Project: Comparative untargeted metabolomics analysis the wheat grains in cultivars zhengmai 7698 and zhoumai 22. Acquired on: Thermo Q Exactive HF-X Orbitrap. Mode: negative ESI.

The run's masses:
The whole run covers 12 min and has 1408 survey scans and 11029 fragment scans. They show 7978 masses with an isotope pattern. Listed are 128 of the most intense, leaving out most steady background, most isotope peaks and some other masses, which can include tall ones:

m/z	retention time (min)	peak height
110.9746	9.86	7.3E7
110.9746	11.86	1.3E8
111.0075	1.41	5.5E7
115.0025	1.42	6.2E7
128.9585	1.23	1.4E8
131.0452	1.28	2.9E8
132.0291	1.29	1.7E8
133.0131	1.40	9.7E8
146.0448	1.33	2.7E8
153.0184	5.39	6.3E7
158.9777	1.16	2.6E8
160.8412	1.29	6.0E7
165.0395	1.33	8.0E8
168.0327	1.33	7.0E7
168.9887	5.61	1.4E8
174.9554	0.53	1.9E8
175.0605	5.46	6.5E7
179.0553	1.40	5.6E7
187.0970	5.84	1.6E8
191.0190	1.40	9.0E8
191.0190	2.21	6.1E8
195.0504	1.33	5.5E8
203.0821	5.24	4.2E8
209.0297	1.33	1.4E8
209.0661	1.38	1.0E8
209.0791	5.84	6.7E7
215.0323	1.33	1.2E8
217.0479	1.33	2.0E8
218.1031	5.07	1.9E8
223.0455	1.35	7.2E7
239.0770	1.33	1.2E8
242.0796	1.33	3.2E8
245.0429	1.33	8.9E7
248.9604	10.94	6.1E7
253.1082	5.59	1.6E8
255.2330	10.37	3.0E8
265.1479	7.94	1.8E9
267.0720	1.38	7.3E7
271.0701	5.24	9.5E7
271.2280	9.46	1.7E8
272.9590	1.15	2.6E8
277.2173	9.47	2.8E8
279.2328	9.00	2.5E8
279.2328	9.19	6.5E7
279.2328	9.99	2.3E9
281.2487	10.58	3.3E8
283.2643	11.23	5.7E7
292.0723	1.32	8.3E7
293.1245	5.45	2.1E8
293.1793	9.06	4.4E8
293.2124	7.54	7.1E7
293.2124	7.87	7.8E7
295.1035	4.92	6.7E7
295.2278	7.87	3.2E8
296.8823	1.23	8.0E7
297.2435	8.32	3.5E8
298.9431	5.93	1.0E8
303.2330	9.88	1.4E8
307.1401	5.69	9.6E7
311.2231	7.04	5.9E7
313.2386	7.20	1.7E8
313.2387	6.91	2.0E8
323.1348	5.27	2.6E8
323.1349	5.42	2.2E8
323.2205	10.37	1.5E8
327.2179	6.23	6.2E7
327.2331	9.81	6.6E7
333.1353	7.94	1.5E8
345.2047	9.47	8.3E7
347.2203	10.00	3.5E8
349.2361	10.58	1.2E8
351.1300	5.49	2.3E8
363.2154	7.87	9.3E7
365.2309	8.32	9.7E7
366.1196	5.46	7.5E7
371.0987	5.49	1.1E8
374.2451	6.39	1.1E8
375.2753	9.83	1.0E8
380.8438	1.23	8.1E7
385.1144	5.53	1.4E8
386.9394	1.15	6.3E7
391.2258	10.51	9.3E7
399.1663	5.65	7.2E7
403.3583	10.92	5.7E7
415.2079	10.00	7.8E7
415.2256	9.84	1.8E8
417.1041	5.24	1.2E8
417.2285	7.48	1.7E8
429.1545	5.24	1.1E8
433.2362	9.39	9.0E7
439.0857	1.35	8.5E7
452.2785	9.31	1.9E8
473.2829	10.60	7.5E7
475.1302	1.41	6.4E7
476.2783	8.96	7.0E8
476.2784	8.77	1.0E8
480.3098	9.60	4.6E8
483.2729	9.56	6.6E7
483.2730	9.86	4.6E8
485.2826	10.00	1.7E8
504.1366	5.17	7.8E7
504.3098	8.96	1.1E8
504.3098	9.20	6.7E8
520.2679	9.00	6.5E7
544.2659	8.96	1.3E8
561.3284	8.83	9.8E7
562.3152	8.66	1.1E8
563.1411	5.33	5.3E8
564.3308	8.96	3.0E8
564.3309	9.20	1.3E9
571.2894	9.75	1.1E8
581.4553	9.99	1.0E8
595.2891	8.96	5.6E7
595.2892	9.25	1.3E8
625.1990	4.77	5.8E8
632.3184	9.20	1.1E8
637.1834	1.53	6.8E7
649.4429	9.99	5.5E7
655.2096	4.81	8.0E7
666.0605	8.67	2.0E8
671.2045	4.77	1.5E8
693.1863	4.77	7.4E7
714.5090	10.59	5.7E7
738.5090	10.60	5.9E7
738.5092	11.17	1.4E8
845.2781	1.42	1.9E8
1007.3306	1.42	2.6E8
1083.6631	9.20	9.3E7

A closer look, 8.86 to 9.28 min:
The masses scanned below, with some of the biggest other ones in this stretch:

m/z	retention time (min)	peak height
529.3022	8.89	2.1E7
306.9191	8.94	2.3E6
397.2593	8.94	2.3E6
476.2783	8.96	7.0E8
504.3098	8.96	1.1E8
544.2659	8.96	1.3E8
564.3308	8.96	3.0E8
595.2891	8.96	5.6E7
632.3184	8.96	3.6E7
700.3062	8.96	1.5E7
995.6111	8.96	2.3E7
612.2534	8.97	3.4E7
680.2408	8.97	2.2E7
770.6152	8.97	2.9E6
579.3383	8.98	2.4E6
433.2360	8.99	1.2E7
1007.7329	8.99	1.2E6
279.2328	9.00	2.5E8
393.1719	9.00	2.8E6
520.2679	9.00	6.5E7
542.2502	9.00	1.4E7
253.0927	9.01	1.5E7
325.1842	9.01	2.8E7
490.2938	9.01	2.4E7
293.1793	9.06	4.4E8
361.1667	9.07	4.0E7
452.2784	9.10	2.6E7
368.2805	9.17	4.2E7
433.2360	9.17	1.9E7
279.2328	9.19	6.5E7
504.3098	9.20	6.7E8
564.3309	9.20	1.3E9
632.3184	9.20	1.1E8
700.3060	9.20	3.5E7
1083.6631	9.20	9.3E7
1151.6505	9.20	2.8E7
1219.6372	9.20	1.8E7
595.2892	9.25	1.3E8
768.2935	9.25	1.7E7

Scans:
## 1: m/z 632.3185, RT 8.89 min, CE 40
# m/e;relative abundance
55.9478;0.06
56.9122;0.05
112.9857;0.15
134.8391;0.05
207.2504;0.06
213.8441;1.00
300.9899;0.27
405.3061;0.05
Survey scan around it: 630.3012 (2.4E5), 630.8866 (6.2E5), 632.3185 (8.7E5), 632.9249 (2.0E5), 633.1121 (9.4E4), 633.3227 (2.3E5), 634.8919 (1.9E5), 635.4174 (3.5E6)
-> The ion is C28H52NNaO11P-. This ion alone may not settle the call. Much of the strong signal is not assigned to this ion.

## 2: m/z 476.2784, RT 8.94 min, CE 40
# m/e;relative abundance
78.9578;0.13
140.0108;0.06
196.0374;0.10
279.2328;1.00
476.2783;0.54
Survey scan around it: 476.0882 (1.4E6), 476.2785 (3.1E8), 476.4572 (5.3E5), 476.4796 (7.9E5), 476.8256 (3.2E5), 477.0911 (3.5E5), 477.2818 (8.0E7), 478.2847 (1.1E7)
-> [M-H]- of LPE 18:2, C23H44NO7P (rule-based lipid annotation).
Peaks:
  78.9578: O3P-
  140.0108: C2H7NO4P-
  196.0374: C5H11NO5P-
  476.2783: C23H43NO7P- precursor

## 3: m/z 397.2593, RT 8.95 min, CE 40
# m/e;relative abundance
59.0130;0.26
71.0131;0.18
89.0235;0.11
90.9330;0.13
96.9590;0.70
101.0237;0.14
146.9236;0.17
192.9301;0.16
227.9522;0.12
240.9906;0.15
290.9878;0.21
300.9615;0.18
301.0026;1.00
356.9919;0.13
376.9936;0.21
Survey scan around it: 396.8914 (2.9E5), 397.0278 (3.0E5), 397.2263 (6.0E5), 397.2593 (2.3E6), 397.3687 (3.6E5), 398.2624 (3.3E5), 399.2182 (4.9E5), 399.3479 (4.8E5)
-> Ion formula probably C22H37O6-. This scan alone may not settle the call.

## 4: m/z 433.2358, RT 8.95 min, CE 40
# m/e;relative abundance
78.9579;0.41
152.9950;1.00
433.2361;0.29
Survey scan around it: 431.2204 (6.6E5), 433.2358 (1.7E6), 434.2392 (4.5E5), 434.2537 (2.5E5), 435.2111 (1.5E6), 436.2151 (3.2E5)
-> Likely formula C21H39O7P ([M-H]-, ion C21H38O7P-). Confidence 1.00. Class: Glycerophospholipids.
Peaks:
  78.9579: O3P-
  152.9950: C3H6O5P-
  433.2361: C21H38O7P- precursor

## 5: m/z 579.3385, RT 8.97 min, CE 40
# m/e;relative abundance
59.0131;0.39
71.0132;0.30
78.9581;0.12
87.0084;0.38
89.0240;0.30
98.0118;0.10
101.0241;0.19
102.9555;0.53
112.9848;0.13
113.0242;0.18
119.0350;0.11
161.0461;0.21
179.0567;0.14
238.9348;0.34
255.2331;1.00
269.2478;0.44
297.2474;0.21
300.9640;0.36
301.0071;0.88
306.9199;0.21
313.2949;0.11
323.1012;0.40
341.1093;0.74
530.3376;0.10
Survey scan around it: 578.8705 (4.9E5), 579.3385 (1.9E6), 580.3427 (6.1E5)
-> Likely formula C28H52O12 ([M-H]-, ion C28H51O12-).

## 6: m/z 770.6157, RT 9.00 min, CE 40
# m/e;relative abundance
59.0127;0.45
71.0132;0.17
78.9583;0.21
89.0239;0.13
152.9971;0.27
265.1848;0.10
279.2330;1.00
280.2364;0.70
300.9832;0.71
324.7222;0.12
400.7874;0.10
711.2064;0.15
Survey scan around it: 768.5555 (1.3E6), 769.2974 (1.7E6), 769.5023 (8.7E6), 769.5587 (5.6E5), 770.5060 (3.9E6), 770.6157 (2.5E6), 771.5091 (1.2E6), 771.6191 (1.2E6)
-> Ion formula probably C44H84NO9-. This scan alone may not settle the call. Much of the strong signal is not assigned to this ion. The spectrum may be mixed.

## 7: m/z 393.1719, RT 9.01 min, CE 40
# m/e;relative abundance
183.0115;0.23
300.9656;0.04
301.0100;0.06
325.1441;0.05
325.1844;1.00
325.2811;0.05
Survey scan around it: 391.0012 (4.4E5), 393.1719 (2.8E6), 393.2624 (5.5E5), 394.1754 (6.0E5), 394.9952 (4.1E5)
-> Ion formula probably C19H30NaO5S-. This ion alone may not settle the call.

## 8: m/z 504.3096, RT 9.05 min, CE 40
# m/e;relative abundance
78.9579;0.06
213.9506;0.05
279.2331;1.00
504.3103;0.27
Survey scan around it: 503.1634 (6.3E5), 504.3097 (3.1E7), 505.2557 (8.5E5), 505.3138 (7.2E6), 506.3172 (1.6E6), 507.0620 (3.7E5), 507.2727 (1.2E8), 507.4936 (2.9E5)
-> The ion is C25H47NO7P-. This ion alone may not settle the call.

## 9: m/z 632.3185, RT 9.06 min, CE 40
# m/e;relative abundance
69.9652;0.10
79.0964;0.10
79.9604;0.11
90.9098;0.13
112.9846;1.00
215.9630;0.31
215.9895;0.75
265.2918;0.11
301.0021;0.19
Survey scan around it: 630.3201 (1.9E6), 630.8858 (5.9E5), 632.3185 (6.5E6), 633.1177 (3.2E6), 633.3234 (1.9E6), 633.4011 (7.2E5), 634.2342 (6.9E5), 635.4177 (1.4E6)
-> The ion is C28H52NNaO11P-. This ion alone may not settle the call. Confidence 0.98.
Peaks:
  112.9846: C2H2NaO4-

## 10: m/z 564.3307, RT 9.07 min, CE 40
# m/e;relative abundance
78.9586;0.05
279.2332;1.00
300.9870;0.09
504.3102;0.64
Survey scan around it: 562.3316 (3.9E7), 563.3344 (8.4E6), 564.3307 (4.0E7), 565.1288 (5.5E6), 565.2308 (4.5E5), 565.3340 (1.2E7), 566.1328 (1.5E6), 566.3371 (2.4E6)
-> The ion is C27H51NO9P-. This scan alone may not settle the call.

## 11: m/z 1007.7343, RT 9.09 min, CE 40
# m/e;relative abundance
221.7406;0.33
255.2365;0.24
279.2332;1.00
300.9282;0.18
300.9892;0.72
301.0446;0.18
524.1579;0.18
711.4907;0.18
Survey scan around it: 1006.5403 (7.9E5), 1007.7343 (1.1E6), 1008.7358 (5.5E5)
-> Ion formula probably C58H104O11P-. This scan alone may not settle the call.

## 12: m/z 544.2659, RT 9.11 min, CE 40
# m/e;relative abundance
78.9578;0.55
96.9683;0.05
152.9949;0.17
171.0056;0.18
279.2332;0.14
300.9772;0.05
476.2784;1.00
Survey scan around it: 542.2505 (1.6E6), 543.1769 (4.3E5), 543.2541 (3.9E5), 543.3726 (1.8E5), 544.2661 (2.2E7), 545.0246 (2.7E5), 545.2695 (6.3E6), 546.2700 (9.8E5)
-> Elutes with scan 2, and the two masses fit one molecule, C23H44NO7P, as [M-H]- there and [M-H+HCOONa]- here. The ion is then C24H44NNaO9P-.

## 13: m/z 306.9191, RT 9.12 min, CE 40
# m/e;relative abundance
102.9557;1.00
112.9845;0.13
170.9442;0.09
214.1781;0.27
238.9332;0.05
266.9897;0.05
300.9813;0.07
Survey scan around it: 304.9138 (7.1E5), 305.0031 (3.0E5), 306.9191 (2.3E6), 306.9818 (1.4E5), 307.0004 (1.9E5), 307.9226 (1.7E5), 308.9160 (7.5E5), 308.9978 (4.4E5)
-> Likely inorganic or metal-containing ion. Confidence 0.80.

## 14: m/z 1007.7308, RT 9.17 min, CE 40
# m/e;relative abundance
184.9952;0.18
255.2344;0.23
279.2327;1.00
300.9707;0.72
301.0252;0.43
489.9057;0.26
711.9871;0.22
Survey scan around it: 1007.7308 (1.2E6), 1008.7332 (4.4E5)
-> Likely formula C58H105O11P ([M-H]-, ion C58H104O11P-).

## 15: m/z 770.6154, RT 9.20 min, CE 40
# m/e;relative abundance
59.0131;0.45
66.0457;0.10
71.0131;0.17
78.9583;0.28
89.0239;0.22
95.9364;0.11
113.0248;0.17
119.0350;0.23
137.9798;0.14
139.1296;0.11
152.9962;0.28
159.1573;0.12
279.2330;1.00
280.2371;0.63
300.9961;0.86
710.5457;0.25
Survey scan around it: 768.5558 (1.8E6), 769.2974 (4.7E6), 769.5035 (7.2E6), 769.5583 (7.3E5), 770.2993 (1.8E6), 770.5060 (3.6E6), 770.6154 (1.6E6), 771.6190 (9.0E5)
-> Ion formula probably C44H84NO9-. This scan alone may not settle the call. The spectrum may be mixed.

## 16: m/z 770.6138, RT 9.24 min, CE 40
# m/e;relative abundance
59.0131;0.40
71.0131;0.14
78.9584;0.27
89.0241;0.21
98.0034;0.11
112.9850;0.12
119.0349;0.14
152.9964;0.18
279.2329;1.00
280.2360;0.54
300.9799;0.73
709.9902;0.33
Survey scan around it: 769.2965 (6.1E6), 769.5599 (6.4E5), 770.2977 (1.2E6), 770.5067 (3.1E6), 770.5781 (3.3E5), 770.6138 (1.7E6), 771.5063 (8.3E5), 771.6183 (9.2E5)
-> Ion formula probably C44H84NO9-. This scan alone may not settle the call. Much of the strong signal is not assigned to this ion. The spectrum may be mixed.

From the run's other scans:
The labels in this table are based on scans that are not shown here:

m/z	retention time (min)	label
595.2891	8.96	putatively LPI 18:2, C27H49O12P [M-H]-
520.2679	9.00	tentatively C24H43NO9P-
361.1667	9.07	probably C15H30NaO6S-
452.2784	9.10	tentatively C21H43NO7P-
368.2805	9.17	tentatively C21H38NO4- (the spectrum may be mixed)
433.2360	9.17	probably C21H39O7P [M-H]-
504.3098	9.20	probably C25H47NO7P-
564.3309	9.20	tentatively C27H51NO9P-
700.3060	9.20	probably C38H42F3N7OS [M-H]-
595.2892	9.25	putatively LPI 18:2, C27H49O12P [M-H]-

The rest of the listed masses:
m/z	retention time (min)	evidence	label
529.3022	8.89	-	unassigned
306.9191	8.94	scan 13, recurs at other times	probably an inorganic or metal-containing ion (perhaps background, or a peak's tail)
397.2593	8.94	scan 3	tentatively C22H37O6-
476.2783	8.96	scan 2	LPE 18:2, C23H44NO7P [M-H]-
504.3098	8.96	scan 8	probably C25H47NO7P-
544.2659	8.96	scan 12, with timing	probably [M-H+HCOONa]- of the molecule that gives 476.2783 (LPE 18:2)
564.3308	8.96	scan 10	probably C27H51NO9P-
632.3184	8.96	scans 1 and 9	probably C28H52NNaO11P- (the spectrum may be mixed)
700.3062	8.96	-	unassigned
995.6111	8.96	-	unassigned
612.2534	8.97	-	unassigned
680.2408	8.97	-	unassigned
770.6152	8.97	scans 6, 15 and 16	tentatively C44H84NO9- (the spectrum may be mixed)
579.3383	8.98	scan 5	probably C28H52O12 [M-H]-
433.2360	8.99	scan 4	probably C21H39O7P [M-H]-
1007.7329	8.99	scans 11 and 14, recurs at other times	probably C58H105O11P [M-H]- (perhaps background, or a peak's tail)
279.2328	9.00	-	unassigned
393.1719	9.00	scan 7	tentatively C19H30NaO5S-
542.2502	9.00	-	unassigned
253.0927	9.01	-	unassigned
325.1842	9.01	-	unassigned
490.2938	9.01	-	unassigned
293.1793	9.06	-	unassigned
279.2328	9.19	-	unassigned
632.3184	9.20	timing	probably [M-H+HCOONa]- of the molecule that gives 564.3309 (tentatively C27H52NO9P)
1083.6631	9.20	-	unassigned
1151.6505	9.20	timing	probably [2M+Na-2H]- of the molecule that gives 564.3309 (tentatively C27H52NO9P)
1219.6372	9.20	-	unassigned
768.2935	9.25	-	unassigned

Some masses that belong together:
- At 8.96 min, 2 masses probably come from one molecule, LPE 18:2 (C23H44NO7P): 476.2783 [M-H]- and 544.2659 [M-H+HCOONa]-.
- At 9.20 min, 3 masses probably come from one molecule, C27H52NO9P: 564.3309 [M-H]-, 632.3184 [M-H+HCOONa]- and 1151.6505 [2M+Na-2H]-.